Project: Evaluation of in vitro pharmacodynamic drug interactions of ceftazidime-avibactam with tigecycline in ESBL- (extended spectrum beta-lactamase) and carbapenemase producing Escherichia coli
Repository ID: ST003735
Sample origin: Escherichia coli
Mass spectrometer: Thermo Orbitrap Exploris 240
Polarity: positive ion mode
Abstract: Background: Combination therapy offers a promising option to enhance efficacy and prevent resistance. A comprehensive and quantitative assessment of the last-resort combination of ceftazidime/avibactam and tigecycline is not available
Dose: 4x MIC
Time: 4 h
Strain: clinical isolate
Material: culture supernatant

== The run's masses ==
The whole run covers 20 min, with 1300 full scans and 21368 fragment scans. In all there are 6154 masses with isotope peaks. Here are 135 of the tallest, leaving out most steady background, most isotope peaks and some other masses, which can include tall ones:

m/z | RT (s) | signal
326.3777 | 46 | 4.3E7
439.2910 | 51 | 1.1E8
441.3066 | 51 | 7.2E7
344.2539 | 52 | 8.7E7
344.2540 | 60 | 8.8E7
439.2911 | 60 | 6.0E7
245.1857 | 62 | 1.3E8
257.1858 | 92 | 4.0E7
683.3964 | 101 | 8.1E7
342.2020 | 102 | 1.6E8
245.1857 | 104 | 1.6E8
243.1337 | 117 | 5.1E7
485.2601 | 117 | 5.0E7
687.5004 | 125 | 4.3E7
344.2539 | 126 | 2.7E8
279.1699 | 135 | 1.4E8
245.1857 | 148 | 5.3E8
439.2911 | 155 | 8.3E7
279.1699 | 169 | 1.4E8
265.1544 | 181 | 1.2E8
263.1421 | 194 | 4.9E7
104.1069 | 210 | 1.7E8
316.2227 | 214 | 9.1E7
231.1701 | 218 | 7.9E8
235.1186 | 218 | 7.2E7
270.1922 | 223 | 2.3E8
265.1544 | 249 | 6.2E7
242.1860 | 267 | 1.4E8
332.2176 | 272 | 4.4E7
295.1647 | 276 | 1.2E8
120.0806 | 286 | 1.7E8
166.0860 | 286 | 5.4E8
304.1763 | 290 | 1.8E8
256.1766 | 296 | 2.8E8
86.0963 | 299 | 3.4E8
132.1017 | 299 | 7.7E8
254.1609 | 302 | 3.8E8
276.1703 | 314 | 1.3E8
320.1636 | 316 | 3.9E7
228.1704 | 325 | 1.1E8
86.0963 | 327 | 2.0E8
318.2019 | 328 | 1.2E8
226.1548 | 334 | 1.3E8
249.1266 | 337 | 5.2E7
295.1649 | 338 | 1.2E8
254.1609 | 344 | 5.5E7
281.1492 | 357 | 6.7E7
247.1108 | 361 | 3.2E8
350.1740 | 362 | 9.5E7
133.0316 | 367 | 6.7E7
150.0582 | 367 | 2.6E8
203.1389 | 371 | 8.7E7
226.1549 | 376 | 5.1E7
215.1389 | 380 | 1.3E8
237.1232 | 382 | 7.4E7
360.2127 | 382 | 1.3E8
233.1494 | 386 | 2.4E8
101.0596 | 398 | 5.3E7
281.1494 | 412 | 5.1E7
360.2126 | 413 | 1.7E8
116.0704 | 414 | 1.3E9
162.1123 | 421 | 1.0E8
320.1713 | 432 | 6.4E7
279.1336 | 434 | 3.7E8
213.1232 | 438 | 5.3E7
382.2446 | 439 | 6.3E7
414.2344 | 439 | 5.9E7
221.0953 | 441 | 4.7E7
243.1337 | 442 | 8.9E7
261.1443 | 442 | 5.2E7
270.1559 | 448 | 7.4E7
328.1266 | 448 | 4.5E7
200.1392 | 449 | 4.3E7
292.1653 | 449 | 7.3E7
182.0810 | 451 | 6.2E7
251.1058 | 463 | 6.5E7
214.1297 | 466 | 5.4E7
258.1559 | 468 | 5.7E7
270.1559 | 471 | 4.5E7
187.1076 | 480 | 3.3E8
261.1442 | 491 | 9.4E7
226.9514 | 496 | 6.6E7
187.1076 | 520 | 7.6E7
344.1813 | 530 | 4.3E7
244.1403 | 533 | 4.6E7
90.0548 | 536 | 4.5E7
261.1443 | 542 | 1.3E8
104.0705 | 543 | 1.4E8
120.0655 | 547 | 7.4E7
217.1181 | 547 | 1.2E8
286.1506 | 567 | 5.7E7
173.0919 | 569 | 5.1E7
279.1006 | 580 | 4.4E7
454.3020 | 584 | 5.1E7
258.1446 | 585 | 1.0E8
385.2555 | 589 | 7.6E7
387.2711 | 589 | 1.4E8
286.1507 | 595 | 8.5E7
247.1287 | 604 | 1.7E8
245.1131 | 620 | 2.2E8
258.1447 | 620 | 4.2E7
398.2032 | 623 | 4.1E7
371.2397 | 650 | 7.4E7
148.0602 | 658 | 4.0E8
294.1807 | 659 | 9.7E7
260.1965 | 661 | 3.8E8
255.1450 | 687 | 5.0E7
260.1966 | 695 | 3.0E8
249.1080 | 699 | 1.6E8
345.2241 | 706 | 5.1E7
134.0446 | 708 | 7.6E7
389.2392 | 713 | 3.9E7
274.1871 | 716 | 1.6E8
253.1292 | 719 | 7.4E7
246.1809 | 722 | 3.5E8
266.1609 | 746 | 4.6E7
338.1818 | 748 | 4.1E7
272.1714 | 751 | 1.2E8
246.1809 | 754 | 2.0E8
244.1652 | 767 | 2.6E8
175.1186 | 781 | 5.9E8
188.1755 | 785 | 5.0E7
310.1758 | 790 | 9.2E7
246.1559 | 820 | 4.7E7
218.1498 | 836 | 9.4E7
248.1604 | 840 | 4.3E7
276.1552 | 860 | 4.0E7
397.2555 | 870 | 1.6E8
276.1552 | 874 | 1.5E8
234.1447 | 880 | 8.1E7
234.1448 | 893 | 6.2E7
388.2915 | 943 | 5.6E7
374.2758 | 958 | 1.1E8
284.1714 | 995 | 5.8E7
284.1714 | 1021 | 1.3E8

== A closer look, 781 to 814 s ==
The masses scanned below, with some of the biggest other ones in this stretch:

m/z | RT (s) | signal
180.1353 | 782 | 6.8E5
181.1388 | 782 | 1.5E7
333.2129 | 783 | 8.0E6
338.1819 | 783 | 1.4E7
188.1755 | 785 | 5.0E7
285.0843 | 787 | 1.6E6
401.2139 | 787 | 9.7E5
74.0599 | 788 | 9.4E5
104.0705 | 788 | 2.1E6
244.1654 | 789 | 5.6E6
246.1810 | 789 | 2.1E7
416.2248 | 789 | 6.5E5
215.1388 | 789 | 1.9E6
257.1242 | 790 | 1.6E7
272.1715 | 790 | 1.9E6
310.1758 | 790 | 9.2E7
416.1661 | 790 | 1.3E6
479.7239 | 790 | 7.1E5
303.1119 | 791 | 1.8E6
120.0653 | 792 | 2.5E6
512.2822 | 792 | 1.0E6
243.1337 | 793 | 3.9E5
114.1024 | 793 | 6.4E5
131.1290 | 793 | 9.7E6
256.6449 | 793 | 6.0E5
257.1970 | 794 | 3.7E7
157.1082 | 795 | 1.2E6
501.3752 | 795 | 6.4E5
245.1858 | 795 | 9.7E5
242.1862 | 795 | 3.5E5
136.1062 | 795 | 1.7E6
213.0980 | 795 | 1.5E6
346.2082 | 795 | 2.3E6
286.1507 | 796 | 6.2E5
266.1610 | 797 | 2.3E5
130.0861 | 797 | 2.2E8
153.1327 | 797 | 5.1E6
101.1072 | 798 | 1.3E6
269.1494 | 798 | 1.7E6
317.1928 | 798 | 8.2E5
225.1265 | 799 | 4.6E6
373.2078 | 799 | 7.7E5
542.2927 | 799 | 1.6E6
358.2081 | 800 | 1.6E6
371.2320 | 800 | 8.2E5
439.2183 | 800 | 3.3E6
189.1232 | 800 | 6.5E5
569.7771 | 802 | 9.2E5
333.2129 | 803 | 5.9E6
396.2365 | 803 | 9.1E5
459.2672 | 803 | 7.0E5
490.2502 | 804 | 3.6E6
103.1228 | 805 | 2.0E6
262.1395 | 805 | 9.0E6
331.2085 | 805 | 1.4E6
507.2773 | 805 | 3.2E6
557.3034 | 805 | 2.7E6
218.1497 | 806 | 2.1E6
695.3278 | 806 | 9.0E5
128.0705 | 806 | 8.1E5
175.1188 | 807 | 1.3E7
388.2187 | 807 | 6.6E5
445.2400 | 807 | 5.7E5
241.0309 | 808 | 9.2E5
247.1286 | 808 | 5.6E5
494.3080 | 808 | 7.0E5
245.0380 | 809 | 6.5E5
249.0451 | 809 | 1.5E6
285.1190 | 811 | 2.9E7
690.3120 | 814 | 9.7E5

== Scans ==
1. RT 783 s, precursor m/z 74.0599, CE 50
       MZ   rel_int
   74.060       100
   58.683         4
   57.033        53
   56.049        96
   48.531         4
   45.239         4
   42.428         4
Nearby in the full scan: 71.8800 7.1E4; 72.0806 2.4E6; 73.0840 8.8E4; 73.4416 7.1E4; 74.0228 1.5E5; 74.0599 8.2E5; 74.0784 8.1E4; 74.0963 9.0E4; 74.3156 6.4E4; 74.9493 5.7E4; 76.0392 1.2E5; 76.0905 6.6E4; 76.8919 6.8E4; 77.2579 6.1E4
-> Ion C3H8NO+, likely [M+H]+ of C3H7NO; structure open.
Assigned peaks: 56.049 = C3H6N+ (H2O lost); 57.033 = C3H5O+ (NH3 lost); 74.060 = precursor
Candidates for C3H7NO [M+H]+, with the chance of each: Aminoacetone, CC(=O)CN: 39%; Propanamide, CCC(N)=O: 9%; 2-aminoprop-2-en-1-ol, C=C(N)CO: 3%; not listed: 49%

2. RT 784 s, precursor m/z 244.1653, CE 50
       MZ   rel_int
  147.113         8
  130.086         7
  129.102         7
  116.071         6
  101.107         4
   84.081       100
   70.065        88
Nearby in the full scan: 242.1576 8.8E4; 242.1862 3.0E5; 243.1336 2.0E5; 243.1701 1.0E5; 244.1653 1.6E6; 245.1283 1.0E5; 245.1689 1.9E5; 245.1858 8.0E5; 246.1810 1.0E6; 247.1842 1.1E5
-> [M+H]+ of C11H21N3O3; a weak lead is Lysylproline, NCCCCC(N)C(=O)N1CCCC1C(=O)O or something close to it. Likely class: Carboxylic acids and derivatives.
Assigned peaks: 70.065 = C4H8N+; 84.081 = C5H10N+; 116.071 = C5H10NO2+; 129.102 = C6H13N2O+; 130.086 = C6H12NO2+; 147.113 = C6H15N2O2+ (C5H7NO lost)
Candidates for C11H21N3O3 [M+H]+, with the chance of each: Lysylproline, NCCCCC(N)C(=O)N1CCCC1C(=O)O: 17%; prolyllysine, NCCCCC(NC(=O)C1CCCN1)C(=O)O: 14%; not listed: 69%

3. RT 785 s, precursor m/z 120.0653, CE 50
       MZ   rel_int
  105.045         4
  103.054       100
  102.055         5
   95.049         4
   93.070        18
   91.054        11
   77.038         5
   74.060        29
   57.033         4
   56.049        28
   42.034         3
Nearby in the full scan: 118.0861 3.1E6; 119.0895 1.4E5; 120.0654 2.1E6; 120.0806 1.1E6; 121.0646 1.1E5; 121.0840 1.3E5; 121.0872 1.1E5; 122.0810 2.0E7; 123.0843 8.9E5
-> Ion formula C4H10NO3+; adduct and structure open.

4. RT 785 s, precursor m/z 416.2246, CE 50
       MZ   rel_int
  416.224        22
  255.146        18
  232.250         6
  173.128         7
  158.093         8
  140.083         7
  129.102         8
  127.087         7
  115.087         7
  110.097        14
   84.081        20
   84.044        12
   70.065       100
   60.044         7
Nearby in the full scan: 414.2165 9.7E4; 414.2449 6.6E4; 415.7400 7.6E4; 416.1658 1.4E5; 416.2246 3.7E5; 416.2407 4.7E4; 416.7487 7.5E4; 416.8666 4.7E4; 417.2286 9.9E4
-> Ion C16H30N7O6+, likely [M+H]+ of C16H29N7O6; structure open. Likely class: Polypeptides. A better scan would help confirm this.
Assigned peaks: 60.044 = C2H6NO+; 70.065 = C4H8N+; 84.044 = C4H6NO+; 84.081 = C5H10N+; 110.097 = C7H12N+; 115.087 = C5H11N2O+; 127.087 = C6H11N2O+; 129.102 = C6H13N2O+; 140.083 = C6H10N3O+; 158.093 = C6H12N3O2+; 173.128 = C8H17N2O2+; 416.224 = precursor

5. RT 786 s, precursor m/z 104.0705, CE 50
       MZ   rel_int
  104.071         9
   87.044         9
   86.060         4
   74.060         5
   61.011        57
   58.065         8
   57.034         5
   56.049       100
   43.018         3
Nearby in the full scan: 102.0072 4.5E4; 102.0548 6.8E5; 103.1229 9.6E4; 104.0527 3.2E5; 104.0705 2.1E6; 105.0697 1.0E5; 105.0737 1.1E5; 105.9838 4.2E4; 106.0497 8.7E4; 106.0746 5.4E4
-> Ion C4H10NO2+, likely [M+H]+ of C4H9NO2; structure open.
Assigned peaks: 56.049 = C3H6N+ (CH4O2 lost); 57.034 = C3H5O+ (CH5NO lost); 58.065 = C3H8N+ (CH2O2 lost); 74.060 = C3H8NO+ (CH2O lost); 87.044 = C4H7O2+ (NH3 lost); 104.071 = precursor
Candidates for C4H9NO2 [M+H]+, with the chance of each: (3-aminooxetan-3-yl)methanol, NC1(CO)COC1: 11%; not listed: 89%

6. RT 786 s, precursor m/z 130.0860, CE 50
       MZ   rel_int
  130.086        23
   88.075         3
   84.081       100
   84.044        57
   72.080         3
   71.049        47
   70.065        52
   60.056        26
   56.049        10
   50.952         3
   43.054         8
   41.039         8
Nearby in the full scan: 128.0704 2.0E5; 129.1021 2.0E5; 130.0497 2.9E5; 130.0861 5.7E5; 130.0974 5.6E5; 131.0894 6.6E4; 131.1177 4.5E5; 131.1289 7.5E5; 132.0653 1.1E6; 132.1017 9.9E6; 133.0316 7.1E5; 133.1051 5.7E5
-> Ion C6H12NO2+, likely [M+H]+ of C6H11NO2; structure open. The spectrum may be mixed.
Assigned peaks: 41.039 = C3H5+ (C3H7NO2 lost); 43.054 = C3H7+ (C3H5NO2 lost); 56.049 = C3H6N+ (C3H6O2 lost); 70.065 = C4H8N+ (C2H4O2 lost); 71.049 = C4H7O+ (C2H5NO lost); 84.044 = C4H6NO+ (C2H6O lost); 84.081 = C5H10N+ (CH2O2 lost); 130.086 = precursor
Candidates for C6H11NO2 [M+H]+, with the chance of each: 4-Acetamidobutanal, CC(=O)NCCCC=O: 14%; Pipecolic acid, O=C(O)C1CCCCN1: 4%; not listed: 82%

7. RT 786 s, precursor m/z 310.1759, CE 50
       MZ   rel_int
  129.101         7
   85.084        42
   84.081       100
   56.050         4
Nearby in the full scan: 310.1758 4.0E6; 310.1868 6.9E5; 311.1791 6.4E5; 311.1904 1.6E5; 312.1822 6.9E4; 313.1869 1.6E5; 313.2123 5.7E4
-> [M+H]+ of C15H23N3O4; a weak lead is H-Lys-Tyr-OH, NCCCCC(N)C(=O)NC(Cc1ccc(O)cc1)C(=O)O or something close to it. Likely class: Carboxylic acids and derivatives.
Assigned peaks: 84.081 = C5H10N+; 129.101 = C6H13N2O+
Candidates for C15H23N3O4 [M+H]+, with the chance of each: H-Lys-Tyr-OH, NCCCCC(N)C(=O)NC(Cc1ccc(O)cc1)C(=O)O: 41%; tyrosyllysine, NCCCCC(NC(=O)C(N)Cc1ccc(O)cc1)C(=O)O: 7%; not listed: 52%

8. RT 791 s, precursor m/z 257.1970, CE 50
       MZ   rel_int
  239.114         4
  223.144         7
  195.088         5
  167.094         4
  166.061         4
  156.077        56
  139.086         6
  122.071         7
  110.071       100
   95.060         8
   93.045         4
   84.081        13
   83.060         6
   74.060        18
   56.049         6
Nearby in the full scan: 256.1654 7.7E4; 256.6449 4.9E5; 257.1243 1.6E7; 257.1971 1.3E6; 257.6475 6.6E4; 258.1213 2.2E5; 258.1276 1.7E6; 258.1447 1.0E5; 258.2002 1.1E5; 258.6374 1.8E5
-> Tentative composition C12H25N4O2+. The spectrum may be mixed.
Assigned peaks: 56.049 = C3H6N+; 74.060 = C3H8NO+; 83.060 = C4H7N2+; 84.081 = C5H10N+; 95.060 = C5H7N2+; 110.071 = C5H8N3+; 122.071 = C6H8N3+; 139.086 = C7H11N2O+; 156.077 = C6H10N3O2+

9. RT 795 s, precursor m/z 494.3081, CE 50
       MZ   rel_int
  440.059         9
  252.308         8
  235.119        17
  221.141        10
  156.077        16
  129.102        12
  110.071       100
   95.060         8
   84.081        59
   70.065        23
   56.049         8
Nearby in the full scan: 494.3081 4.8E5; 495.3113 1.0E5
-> Ion C23H40N7O5+, likely [M+H]+ of C23H39N7O5; structure open. Likely class: Polypeptides.
Assigned peaks: 56.049 = C3H6N+; 70.065 = C4H8N+; 84.081 = C5H10N+; 95.060 = C5H7N2+; 110.071 = C5H8N3+; 129.102 = C6H13N2O+; 156.077 = C6H10N3O2+; 235.119 = C11H15N4O2+

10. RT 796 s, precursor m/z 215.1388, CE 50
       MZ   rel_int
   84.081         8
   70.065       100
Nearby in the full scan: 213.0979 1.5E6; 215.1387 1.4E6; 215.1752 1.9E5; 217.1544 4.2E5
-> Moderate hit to H-Pro-Val-OH, C(NC(=O)C1CCCN1)(C(=O)O)C(C)C; C10H18N2O3 as [M+H]+. The formula is firmer than the structure.
Assigned peaks: 70.065 = C4H8N+; 84.081 = C5H10N+

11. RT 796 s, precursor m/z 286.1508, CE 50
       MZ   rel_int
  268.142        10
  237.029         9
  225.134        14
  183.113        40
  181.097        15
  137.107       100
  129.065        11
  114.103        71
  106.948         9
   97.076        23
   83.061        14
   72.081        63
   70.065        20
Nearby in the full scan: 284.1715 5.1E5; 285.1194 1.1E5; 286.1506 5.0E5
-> Tentative composition C11H20N5O4+.
Assigned peaks: 70.065 = C4H8N+; 72.081 = C4H10N+; 83.061 = C4H7N2+; 97.076 = C5H9N2+; 114.103 = C5H12N3+; 129.065 = C5H9N2O2+; 137.107 = C8H13N2+; 181.097 = C9H13N2O2+; 183.113 = C9H15N2O2+; 225.134 = C10H17N4O2+ (CH3NO2 lost)

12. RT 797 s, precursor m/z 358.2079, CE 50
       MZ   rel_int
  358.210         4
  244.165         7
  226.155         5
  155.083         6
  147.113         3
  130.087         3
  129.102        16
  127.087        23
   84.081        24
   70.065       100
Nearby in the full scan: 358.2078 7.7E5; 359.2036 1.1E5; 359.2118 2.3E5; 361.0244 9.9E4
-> Ion C15H28N5O5+, likely [M+H]+ of C15H27N5O5; structure open. Likely class: Polypeptides.
Assigned peaks: 70.065 = C4H8N+; 84.081 = C5H10N+; 127.087 = C6H11N2O+; 129.102 = C6H13N2O+; 226.155 = C11H20N3O2+; 244.165 = C11H22N3O3+; 358.210 = precursor

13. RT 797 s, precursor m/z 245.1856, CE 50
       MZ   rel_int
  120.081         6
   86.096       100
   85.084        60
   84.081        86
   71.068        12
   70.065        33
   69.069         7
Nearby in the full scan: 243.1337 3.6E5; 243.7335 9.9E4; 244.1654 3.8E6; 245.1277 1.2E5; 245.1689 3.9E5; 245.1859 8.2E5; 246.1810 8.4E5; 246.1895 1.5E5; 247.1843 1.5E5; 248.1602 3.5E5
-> Ion C12H25N2O3+, likely [M+H]+ of C12H24N2O3; structure open.
Assigned peaks: 69.069 = C5H9+; 70.065 = C4H8N+; 84.081 = C5H10N+; 86.096 = C5H12N+; 120.081 = C8H10N+

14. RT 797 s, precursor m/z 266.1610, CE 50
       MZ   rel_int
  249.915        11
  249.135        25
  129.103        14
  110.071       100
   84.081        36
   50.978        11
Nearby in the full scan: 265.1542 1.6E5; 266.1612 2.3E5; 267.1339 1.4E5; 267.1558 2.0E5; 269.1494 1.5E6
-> Ion formula C12H20N5O2+; adduct and structure open. Likely class: Carboxylic acids and derivatives.
Assigned peaks: 84.081 = C5H10N+; 110.071 = C5H8N3+; 249.135 = C12H17N4O2+ (NH3 lost)

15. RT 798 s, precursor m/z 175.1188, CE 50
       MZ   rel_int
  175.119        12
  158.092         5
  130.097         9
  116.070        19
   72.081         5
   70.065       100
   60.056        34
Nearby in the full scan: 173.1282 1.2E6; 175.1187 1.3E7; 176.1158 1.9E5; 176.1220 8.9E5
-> [M+H]+, C6H14N4O2, C(CNC(=N)N)CC(N)C(=O)O, Arginine [level 2].
Assigned peaks: 70.065 = C4H8N+; 72.081 = C4H10N+; 116.070 = C5H10NO2+ from *CCCC(N)C(=O)O; 130.097 = C5H12N3O+ (CH3NO lost); 158.092 = C6H12N3O2+ (NH3 lost); 175.119 = precursor

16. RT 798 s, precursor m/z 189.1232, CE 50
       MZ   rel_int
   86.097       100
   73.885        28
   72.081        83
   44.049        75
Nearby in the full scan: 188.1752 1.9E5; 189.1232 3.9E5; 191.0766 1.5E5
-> Ion C8H17N2O3+, likely [M+H]+ of C8H16N2O3; structure open.
Assigned peaks: 44.049 = C2H6N+; 72.081 = C4H10N+; 86.097 = C5H12N+
Candidates for C8H16N2O3 [M+H]+, with the chance of each: Ala-Val, CC(N)C(=O)NC(C(=O)O)C(C)C: 10%; not listed: 90%

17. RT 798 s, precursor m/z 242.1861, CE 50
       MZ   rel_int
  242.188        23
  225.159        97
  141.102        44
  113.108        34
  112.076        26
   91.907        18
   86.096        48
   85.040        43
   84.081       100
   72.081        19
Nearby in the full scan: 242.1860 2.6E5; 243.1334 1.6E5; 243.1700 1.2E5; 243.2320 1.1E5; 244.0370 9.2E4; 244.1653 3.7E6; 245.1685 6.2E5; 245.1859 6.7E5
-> Ion C12H24N3O2+, likely [M+H]+ of C12H23N3O2; structure open.
Assigned peaks: 72.081 = C4H10N+; 84.081 = C5H10N+; 85.040 = C3H5N2O+; 86.096 = C5H12N+; 112.076 = C6H10NO+; 113.108 = C6H13N2+; 141.102 = C7H13N2O+; 225.159 = C12H21N2O2+ (NH3 lost); 242.188 = precursor
Candidates for C12H23N3O2 [M+H]+, with the chance of each: 3-(4-aminobutyl)-6-(2-methylpropyl)piperazine-2,5-dione, CC(C)CC1NC(=O)C(CCCCN)NC1=O: 34%; 3-(4-aminobutyl)-6-[(2S)-butan-2-yl]piperazine-2,5-dione, CCC(C)C1NC(=O)C(CCCCN)NC1=O (in silico): 12%; not listed: 54%

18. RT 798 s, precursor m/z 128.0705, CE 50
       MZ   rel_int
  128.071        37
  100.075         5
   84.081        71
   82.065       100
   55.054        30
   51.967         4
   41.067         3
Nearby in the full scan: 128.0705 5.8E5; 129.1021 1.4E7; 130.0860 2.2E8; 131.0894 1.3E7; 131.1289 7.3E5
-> Ion formula C6H10NO2+; adduct and structure open.
Assigned peaks: 55.054 = C4H7+ (C2H3NO2 lost); 82.065 = C5H8N+ (CH2O2 lost); 84.081 = C5H10N+ (CO2 lost); 100.075 = C5H10NO+ (CO lost); 128.071 = precursor

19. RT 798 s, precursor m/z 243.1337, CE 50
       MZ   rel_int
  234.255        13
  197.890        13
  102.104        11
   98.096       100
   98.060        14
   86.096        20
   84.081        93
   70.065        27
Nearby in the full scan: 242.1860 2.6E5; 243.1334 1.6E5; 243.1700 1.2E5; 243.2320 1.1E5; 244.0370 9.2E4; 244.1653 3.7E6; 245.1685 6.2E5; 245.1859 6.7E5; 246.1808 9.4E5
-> Ion formula C11H19N2O4+; adduct and structure open.
Assigned peaks: 70.065 = C4H8N+; 84.081 = C5H10N+; 86.096 = C5H12N+; 98.060 = C5H8NO+; 98.096 = C6H12N+

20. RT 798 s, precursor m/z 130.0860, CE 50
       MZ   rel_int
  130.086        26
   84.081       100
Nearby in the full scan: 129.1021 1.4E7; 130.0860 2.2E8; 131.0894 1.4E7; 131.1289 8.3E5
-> Ion formula C6H12NO2+; adduct and structure open. May be an in-source fragment.
Assigned peaks: 84.081 = C5H10N+ (CH2O2 lost); 130.086 = precursor

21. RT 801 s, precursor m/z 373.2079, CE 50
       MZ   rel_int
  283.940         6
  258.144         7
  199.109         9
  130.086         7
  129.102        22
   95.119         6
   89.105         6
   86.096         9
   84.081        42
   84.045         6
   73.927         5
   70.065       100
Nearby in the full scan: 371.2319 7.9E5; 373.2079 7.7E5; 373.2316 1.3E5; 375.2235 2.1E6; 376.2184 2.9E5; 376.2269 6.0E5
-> Tentative composition C16H29N4O6+.
Assigned peaks: 70.065 = C4H8N+; 84.045 = C4H6NO+; 84.081 = C5H10N+; 86.096 = C5H12N+; 129.102 = C6H13N2O+; 130.086 = C6H12NO2+; 258.144 = C11H20N3O4+

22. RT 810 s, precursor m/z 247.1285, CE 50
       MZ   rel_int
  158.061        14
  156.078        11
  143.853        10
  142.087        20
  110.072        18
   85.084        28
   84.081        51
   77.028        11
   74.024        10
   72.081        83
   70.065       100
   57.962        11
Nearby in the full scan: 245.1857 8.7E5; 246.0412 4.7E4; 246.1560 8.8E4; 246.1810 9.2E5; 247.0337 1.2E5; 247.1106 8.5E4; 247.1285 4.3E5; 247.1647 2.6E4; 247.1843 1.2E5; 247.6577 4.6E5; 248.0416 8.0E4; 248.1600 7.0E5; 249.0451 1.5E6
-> Ion C10H19N2O5+, likely [M+H]+ of C10H18N2O5; structure open.
Assigned peaks: 70.065 = C4H8N+; 72.081 = C4H10N+; 74.024 = C2H4NO2+; 84.081 = C5H10N+; 142.087 = C7H12NO2+

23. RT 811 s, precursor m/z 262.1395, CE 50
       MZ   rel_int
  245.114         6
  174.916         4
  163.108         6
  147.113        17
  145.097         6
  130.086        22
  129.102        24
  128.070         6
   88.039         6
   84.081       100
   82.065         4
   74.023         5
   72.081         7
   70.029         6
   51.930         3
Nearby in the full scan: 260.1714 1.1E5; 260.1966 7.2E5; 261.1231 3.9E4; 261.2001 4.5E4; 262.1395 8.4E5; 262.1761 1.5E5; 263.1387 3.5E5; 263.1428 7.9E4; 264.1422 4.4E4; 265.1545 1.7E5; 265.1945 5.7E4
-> Ion C10H20N3O5+, likely [M+H]+ of C10H19N3O5; structure open.
Assigned peaks: 70.029 = C3H4NO+; 72.081 = C4H10N+; 74.023 = C2H4NO2+; 82.065 = C5H8N+; 84.081 = C5H10N+; 88.039 = C3H6NO2+; 128.070 = C6H10NO2+; 129.102 = C6H13N2O+; 130.086 = C6H12NO2+; 145.097 = C6H13N2O2+; 147.113 = C6H15N2O2+; 163.108 = C6H15N2O3+ (C4H5NO2 lost); 245.114 = C10H17N2O5+ (NH3 lost)

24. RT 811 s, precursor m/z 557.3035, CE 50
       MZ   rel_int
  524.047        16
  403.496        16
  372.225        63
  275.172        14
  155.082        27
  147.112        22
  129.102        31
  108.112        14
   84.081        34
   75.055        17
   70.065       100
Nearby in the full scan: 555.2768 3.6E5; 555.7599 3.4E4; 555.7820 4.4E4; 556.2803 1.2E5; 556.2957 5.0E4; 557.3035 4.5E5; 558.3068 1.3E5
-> Ion C23H41N8O8+, likely [M+H]+ of C23H40N8O8; structure open.
Assigned peaks: 70.065 = C4H8N+; 75.055 = C2H7N2O+; 84.081 = C5H10N+; 129.102 = C6H13N2O+; 147.112 = C6H15N2O2+; 155.082 = C7H11N2O2+; 372.225 = C18H32N2O6+•

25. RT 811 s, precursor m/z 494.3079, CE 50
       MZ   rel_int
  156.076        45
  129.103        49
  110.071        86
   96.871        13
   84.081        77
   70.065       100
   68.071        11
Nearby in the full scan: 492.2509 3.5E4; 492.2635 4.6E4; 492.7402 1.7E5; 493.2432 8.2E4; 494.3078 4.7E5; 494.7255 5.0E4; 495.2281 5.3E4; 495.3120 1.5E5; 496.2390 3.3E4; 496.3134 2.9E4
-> Ion formula C23H40N7O5+; adduct and structure open.
Assigned peaks: 70.065 = C4H8N+; 84.081 = C5H10N+; 110.071 = C5H8N3+; 129.103 = C6H13N2O+; 156.076 = C6H10N3O2+

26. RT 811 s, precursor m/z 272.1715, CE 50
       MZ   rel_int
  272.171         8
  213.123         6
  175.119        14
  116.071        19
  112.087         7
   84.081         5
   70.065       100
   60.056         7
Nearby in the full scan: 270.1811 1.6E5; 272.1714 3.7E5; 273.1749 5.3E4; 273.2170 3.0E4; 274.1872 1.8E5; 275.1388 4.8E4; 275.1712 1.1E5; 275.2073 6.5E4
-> Ion C11H22N5O3+, likely [M+H]+ of C11H21N5O3; structure open.
Assigned peaks: 70.065 = C4H8N+; 84.081 = C5H10N+; 112.087 = C5H10N3+; 116.071 = C5H10NO2+; 175.119 = C6H15N4O2+ (C5H7NO lost); 213.123 = C10H17N2O3+ (CH5N3 lost); 272.171 = precursor
Candidates for C11H21N5O3 [M+H]+, with the chance of each: NC(N)=NCCCC(N)C(=O)N1CCCC1C(=O)O: 40%; Prolylarginine, N=C(N)NCCCC(NC(=O)C1CCCN1)C(=O)O: 7%; not listed: 53%

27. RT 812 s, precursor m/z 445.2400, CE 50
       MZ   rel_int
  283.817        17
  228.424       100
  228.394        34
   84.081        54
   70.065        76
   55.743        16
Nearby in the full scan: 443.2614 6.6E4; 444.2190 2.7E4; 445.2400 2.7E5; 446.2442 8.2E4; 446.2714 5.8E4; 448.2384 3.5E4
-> Ion formula C18H33N6O7+; adduct and structure open. A better scan would help confirm this. Some main peaks are unassigned, so the spectrum may be mixed.

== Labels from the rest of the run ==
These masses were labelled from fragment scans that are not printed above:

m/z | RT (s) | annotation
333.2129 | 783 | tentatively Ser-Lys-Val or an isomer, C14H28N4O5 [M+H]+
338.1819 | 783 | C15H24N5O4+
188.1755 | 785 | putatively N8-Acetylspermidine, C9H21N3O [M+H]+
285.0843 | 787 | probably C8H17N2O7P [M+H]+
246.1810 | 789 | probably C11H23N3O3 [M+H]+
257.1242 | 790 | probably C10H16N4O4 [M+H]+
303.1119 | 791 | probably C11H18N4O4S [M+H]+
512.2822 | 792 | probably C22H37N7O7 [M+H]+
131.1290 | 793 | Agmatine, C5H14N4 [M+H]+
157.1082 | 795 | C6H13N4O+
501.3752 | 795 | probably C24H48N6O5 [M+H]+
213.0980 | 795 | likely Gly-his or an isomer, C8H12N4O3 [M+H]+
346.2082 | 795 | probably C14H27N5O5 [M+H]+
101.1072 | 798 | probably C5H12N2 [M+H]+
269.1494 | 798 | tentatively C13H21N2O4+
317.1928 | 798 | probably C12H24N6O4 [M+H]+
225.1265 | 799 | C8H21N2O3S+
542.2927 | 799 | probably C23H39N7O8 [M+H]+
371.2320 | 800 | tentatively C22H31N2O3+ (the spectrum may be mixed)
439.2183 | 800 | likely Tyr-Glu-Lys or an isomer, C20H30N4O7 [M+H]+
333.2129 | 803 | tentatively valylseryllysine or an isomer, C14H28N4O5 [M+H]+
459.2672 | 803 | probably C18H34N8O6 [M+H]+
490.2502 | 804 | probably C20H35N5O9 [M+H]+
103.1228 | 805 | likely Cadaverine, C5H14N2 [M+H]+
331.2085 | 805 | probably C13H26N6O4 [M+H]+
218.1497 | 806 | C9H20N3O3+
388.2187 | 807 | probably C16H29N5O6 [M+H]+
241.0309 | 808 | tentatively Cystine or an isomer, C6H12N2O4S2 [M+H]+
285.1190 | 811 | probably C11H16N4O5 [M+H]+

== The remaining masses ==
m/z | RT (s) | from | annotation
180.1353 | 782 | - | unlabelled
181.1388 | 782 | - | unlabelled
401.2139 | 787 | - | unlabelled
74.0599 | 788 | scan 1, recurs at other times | probably C3H7NO [M+H]+ (perhaps background, or a peak's tail)
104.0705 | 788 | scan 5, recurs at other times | probably C4H9NO2 [M+H]+ (perhaps background, or a peak's tail)
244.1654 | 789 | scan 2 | tentatively Lysylproline or an isomer, C11H21N3O3 [M+H]+
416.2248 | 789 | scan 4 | probably C16H29N7O6 [M+H]+
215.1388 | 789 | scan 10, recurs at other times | tentatively H-Pro-Val-OH or an isomer, C10H18N2O3 [M+H]+ (perhaps background, or a peak's tail)
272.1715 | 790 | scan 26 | probably C11H21N5O3 [M+H]+
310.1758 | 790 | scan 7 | tentatively H-Lys-Tyr-OH or an isomer, C15H23N3O4 [M+H]+
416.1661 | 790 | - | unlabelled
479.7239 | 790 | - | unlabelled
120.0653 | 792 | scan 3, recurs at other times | probably C4H10NO3+ (perhaps background, or a peak's tail)
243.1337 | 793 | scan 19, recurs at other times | C11H19N2O4+ (perhaps background, or a peak's tail)
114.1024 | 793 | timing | probably [M+H-NH3]+ of the molecule that gives 131.1290 (Agmatine)
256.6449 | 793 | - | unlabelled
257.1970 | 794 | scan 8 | tentatively C12H25N4O2+ (the spectrum may be mixed)
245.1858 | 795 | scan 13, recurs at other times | probably C12H24N2O3 [M+H]+ (perhaps background, or a peak's tail)
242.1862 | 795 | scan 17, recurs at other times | probably C12H23N3O2 [M+H]+ (perhaps background, or a peak's tail)
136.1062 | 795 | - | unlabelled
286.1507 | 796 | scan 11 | tentatively C11H20N5O4+
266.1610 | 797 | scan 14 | C12H20N5O2+
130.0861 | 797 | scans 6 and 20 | probably C6H11NO2 [M+H]+ (the spectrum may be mixed)
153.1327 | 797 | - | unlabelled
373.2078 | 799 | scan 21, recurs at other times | tentatively C16H29N4O6+ (perhaps background, or a peak's tail)
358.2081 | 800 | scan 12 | probably C15H27N5O5 [M+H]+
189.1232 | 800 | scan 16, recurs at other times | probably C8H16N2O3 [M+H]+ (perhaps background, or a peak's tail)
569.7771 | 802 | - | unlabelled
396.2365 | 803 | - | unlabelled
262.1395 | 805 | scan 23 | probably C10H19N3O5 [M+H]+
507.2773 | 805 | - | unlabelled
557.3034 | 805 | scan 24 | probably C23H40N8O8 [M+H]+
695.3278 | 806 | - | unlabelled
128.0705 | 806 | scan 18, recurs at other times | C6H10NO2+ (perhaps background, or a peak's tail)
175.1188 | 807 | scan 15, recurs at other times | putatively Arginine, C6H14N4O2 [M+H]+ (perhaps background, or a peak's tail)
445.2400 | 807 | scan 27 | probably C18H33N6O7+ (the spectrum may be mixed)
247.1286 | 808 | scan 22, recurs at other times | probably C10H18N2O5 [M+H]+ (perhaps background, or a peak's tail)
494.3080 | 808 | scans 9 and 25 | probably C23H39N7O5 [M+H]+
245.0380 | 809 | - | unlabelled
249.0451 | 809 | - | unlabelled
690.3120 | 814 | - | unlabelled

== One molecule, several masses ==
- At 793 s, 2 masses probably come from one molecule, Agmatine (C5H14N4): 131.1290 [M+H]+ and 114.1024 [M+H-NH3]+.